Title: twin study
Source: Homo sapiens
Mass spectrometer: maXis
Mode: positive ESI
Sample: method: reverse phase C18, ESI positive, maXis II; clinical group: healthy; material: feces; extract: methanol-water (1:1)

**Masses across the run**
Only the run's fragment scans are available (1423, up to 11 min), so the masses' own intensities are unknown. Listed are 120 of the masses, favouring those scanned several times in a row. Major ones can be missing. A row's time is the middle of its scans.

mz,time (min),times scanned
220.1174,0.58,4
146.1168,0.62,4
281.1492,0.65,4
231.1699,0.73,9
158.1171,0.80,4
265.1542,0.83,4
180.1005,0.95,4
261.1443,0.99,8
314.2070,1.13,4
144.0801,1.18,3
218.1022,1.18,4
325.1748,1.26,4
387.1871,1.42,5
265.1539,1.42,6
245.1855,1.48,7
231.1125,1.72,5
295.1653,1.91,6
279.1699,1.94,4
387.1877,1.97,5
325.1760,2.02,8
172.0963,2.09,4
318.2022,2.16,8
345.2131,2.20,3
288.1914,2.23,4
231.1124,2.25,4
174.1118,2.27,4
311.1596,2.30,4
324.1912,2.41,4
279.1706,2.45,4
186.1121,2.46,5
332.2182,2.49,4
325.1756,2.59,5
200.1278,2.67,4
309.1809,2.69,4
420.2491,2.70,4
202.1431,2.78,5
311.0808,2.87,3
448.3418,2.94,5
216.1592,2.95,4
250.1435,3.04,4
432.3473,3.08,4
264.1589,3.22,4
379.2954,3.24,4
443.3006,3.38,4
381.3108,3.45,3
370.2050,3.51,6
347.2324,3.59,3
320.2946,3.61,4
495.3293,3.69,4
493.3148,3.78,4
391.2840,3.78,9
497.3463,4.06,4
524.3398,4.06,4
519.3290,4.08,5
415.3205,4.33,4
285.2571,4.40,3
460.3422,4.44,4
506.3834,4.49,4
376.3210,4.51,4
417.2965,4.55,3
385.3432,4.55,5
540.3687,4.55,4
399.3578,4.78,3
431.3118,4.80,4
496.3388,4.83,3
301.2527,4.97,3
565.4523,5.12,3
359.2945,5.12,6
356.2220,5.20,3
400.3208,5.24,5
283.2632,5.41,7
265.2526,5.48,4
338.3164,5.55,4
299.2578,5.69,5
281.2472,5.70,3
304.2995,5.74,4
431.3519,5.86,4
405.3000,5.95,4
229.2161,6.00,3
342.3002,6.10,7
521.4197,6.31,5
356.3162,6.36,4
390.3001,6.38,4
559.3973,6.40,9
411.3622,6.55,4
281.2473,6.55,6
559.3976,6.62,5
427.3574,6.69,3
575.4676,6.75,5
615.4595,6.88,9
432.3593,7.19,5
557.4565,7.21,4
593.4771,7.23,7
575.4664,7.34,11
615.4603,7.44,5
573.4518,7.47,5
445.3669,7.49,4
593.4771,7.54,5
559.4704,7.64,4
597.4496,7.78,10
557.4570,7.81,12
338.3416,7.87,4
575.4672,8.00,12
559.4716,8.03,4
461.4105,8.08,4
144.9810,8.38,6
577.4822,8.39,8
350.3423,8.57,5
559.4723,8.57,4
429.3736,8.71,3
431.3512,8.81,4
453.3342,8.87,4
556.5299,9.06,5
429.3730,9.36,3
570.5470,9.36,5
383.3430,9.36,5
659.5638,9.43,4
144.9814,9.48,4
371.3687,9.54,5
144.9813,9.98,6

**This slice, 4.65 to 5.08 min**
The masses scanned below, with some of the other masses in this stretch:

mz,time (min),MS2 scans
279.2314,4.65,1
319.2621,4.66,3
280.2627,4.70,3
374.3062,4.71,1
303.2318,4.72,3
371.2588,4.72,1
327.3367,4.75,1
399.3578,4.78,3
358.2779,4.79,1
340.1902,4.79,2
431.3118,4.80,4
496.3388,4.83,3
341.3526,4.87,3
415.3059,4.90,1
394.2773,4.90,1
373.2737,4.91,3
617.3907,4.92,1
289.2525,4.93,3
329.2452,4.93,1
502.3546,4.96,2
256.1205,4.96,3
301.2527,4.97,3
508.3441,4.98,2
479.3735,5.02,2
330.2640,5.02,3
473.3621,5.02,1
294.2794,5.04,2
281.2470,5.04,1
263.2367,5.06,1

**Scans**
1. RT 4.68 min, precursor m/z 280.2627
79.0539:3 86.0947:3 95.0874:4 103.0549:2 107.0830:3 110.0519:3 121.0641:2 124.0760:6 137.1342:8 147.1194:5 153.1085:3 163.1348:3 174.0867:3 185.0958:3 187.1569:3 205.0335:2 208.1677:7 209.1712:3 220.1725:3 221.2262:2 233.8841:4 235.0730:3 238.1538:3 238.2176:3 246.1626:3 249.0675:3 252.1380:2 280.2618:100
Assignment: Ion formula probably C18H34NO+. A better scan would help confirm this.

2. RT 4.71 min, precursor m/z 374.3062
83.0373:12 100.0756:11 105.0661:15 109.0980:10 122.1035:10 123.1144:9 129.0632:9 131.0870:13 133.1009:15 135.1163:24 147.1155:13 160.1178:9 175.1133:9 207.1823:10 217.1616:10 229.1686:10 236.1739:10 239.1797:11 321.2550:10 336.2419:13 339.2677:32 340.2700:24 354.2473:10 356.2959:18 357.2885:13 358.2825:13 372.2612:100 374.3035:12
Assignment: Composition C24H40NO2+; not identified further. A better scan would help confirm this. Much of the strong signal is not assigned to this ion.

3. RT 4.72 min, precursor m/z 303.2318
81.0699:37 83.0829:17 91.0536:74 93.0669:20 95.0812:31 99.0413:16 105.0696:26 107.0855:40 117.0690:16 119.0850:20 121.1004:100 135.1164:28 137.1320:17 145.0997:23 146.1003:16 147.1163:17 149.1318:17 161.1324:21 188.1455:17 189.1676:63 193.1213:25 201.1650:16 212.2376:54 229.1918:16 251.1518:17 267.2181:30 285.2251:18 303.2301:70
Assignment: Composition C20H31O2+; not identified further.

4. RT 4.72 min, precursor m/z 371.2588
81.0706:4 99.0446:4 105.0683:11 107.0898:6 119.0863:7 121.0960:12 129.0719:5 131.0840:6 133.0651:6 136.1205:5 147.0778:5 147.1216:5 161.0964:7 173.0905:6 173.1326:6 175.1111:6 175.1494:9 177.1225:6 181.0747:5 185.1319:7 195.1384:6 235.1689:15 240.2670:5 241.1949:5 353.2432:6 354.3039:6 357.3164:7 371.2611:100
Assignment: Small ions: 121.0960 C4H13N2O2+. No formula scored well. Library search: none.

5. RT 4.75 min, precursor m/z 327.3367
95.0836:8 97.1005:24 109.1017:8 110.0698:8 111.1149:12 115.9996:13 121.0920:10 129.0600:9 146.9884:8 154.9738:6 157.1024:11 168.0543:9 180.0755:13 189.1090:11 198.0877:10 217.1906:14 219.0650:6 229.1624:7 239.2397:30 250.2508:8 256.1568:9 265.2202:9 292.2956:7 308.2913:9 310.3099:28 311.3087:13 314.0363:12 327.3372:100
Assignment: Small ions: 97.1005 C7H13+. No formula scored well. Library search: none.

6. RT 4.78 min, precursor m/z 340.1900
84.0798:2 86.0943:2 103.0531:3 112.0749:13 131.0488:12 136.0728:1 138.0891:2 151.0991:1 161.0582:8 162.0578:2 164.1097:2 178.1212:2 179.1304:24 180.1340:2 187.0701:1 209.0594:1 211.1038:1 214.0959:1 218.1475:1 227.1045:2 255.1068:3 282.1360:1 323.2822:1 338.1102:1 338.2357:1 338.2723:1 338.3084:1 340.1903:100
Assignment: Ion formula probably C21H26NO3+. A better scan would help confirm this. Estimated probability 0.79.
Annotated peaks:
84.0798: C5H10N+
103.0531: C8H7+
112.0749: C6H10NO+
131.0488: C9H7O+
161.0582: C10H9O2+
178.1212: C11H16NO+
179.1304: C11H17NO+•
227.1045: C15H15O2+
340.1903: precursor

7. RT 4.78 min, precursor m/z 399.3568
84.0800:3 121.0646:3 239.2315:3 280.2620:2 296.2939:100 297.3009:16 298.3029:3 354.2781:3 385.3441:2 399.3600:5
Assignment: Likely pendecamaine, CCCCCCCCCCCCCCCC(=O)NCCC[N+](C)(C)CC(=O)[O-] or a close isomer (C23H46N2O3, [M+H]+). Estimated probability 0.78.
Annotated peaks:
296.2939: C19H38NO+
399.3600: precursor

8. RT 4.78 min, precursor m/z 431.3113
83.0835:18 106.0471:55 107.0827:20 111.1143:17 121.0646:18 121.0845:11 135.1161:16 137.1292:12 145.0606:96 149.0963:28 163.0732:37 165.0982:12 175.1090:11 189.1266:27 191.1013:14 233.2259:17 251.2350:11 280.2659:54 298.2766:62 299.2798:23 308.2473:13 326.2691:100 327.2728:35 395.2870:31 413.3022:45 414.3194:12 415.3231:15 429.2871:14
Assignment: Ion formula probably C22H43N2O6+.

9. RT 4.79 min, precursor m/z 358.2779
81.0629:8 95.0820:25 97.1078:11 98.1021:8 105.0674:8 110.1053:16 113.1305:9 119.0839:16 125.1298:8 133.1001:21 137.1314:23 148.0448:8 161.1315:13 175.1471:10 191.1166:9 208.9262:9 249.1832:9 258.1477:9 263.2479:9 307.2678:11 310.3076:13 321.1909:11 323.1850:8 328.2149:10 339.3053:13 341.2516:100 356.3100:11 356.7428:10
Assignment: Ion formula probably C20H40NO2S+. A better scan would help confirm this.

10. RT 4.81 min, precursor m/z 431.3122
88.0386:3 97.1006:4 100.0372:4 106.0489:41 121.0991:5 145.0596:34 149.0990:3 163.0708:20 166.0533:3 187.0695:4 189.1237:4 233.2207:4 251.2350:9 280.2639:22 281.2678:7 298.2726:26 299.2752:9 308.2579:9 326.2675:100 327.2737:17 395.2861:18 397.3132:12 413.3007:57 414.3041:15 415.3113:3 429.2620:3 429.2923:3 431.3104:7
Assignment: C22H43N2O6+; most likely C22H42N2O6 as [M+H]+. No structure assigned. Estimated probability 0.99.
Annotated peaks:
106.0489: C3H8NO3+
145.0596: C5H9N2O3+
163.0708: C5H11N2O4+
187.0695: C7H11N2O4+
251.2350: C17H31O+
298.2726: C18H36NO2+
326.2675: C19H36NO3+
431.3104: precursor
Possible structures for C22H42N2O6 [M+H]+ (probability):
N-3-hydroxy-13-methyl-hexadecanoyl glycyl-serine, CC(C)CCCCCCCCCCCC(O)CC(=O)NCC(=O)NC(CO)C(=O)O, p=0.46
CCCCCCCCCCCCCCC(O)CC(=O)NCC(=O)NC(CO)C(=O)O (in silico), p=0.04
something else, p=0.50

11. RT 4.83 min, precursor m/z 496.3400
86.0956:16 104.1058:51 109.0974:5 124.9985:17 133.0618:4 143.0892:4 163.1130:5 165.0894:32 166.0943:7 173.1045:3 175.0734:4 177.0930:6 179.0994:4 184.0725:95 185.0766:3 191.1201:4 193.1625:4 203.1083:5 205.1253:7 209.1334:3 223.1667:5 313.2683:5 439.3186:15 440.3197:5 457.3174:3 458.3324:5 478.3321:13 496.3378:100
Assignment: lysophosphatidylcholine; LPC 16:0; C24H50NO7P; [M+H]+. The spectrum gives chain length, not branching or attachment site.
Annotated peaks:
86.0956: C5H12N+
104.1058: C5H14NO+
124.9985: C2H6O4P+
165.0894: C10H13O2+
175.0734: C11H11O2+
184.0725: C5H15NO4P+
496.3378: precursor

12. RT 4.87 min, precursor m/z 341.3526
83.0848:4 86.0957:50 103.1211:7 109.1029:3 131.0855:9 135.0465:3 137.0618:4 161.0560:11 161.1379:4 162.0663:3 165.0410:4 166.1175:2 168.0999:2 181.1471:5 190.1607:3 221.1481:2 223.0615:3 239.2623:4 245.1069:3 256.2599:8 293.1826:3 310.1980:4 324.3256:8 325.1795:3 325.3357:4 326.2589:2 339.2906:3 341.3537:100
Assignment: Losses from the precursor: NH3 to 324.3256. Small ions: 86.0957 C5H12N+, 83.0848 C6H11+. Possible markers: 86.0957 (leucine or isoleucine immonium). Formula candidates: C21H45N2O+ 0.18. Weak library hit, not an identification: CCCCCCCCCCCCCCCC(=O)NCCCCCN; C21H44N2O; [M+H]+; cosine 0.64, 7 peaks.

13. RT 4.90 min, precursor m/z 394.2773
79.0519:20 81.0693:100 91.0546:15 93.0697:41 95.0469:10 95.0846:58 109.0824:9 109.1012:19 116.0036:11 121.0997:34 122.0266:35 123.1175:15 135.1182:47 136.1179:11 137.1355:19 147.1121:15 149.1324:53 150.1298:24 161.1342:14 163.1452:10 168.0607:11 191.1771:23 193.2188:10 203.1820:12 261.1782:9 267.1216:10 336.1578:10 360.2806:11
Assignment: C23H40NO2S+; most likely C23H39NO2S as [M+H]+. No structure assigned. A better scan would help confirm this. Estimated probability 0.92.
Annotated peaks:
81.0693: C6H9+
91.0546: C7H7+
93.0697: C7H9+
95.0846: C7H11+
109.1012: C8H13+
121.0997: C9H13+
122.0266: C3H8NO2S+
149.1324: C11H17+
161.1342: C9H21S+
203.1820: C12H27S+
Possible structures for C23H39NO2S [M+H]+ (probability):
S-geranylgeranyl-cysteine, CC(C)=CCCC(C)=CCCC(C)=CCCC(C)=CCSCC(N)C(=O)O, p=0.40
CC(C)=CCCC(C)=CCC(C=C(C)CCC=C(C)C)SCC(N)C(=O)O, p=0.05
CC(C)=CCCC(C)=CCCC(C)=CCCC(C)=CCNC(CS)C(=O)O, p=0.05
something else, p=0.50

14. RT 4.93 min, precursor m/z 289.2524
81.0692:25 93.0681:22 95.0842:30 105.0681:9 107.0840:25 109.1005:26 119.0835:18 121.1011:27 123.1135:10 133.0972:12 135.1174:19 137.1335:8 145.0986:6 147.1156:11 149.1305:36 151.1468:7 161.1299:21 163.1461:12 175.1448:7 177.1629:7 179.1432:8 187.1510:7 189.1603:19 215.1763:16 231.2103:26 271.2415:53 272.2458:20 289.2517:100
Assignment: Composition C20H33O+; not identified further. A better scan would help confirm this.

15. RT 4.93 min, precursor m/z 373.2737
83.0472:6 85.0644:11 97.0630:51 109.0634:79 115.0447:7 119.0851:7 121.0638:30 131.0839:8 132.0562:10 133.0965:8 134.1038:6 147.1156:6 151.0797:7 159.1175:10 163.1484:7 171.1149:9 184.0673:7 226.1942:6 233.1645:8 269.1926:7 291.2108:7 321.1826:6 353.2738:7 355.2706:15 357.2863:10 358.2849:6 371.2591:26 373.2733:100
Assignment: Composition C24H37O3+; not identified further. Estimated probability 0.91.
Annotated peaks:
85.0644: C5H9O+
109.0634: C7H9O+
119.0851: C9H11+
121.0638: C8H9O+
131.0839: C10H11+
132.0562: C9H8O+•
147.1156: C11H15+
171.1149: C13H15+
373.2733: precursor
Possible structures for C24H36O3 [M+H]+ (probability):
CC(=O)OCC(C)C1CCC2C3CCC4=CC(=O)CCC4(C)C3CCC12C, p=0.14
CCCCCOCC12CCC3C(CCC4=CC(=O)CCC43C)C1CCC2=O, p=0.07
Testosterone valerate, CCCCC(=O)OC1CCC2C3CCC4=CC(=O)CCC4(C)C3CCC12C, p=0.05
CC(C)(C)C(=O)OC1CCC2C3CCC4=CC(=O)CCC4(C)C3CCC12C, p=0.03
something else, p=0.71

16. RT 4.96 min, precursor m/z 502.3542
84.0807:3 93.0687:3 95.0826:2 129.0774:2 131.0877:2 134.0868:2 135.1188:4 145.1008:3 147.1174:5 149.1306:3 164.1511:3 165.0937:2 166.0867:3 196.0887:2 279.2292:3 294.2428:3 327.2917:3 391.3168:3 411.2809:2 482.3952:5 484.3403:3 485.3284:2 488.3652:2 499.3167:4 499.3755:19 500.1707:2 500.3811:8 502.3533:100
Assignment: Losses from the precursor: H2O to 484.3403. Small ions: 145.1008 C11H13+, 93.0687 C7H9+, 84.0807 C5H10N+. Possible markers: 84.0807 (lysine or pipecolate immonium). No formula scored well. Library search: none.

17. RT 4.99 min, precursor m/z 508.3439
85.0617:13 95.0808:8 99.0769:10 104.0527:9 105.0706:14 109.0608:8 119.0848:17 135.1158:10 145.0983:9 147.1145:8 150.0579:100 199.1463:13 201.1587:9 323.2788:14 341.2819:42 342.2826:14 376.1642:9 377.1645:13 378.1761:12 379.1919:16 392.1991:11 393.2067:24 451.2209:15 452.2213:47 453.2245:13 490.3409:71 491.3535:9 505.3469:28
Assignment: Ion formula probably C29H50NO4S+. Estimated probability 0.53.
Annotated peaks:
104.0527: C4H10NS+
119.0848: C9H11+
135.1158: C10H15+
150.0579: C5H12NO2S+
199.1463: C15H19+
341.2819: C24H37O+
379.1919: C21H31O4S+
392.1991: C22H32O4S+•
393.2067: C22H33O4S+

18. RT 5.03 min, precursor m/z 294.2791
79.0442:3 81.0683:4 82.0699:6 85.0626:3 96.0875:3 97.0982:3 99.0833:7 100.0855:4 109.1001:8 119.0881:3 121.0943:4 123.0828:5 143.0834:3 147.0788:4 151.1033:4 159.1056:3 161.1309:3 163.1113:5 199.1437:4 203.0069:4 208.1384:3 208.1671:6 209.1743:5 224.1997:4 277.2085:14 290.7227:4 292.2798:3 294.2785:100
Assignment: Small ions: 109.1001 C8H13+. No formula scored well. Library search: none.

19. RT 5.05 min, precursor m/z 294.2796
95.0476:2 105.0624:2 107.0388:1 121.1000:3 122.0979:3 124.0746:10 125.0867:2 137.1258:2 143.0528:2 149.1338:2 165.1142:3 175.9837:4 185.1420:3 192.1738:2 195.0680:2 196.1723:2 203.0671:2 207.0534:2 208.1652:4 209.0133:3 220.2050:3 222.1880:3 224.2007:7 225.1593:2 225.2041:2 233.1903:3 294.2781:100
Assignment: Small ions: 124.0746 C7H10NO+, 121.1000 C9H13+. No formula scored well. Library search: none.

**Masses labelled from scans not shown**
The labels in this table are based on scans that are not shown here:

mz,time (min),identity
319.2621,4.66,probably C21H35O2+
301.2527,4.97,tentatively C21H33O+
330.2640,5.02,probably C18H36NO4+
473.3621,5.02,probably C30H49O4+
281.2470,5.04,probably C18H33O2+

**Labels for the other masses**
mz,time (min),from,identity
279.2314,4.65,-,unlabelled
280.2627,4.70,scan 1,tentatively C18H34NO+
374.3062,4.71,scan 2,probably C24H40NO2+ (the spectrum may be mixed)
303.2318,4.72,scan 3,probably C20H31O2+
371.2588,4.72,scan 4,unlabelled
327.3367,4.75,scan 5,unlabelled
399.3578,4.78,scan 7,"likely pendecamaine or an isomer, C23H46N2O3 [M+H]+, usually a lab contaminant"
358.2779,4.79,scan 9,tentatively C20H40NO2S+
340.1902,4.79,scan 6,tentatively C21H26NO3+
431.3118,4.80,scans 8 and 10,probably C22H42N2O6 [M+H]+
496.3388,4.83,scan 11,"LPC 16:0, C24H50NO7P [M+H]+"
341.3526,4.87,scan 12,unlabelled
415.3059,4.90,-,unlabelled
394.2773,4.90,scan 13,probably C23H39NO2S [M+H]+
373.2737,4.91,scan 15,C24H37O3+
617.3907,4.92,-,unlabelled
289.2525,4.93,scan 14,probably C20H33O+
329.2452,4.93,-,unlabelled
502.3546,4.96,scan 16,unlabelled
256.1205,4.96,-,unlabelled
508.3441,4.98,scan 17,tentatively C29H50NO4S+
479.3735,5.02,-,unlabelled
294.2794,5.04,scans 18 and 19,unlabelled
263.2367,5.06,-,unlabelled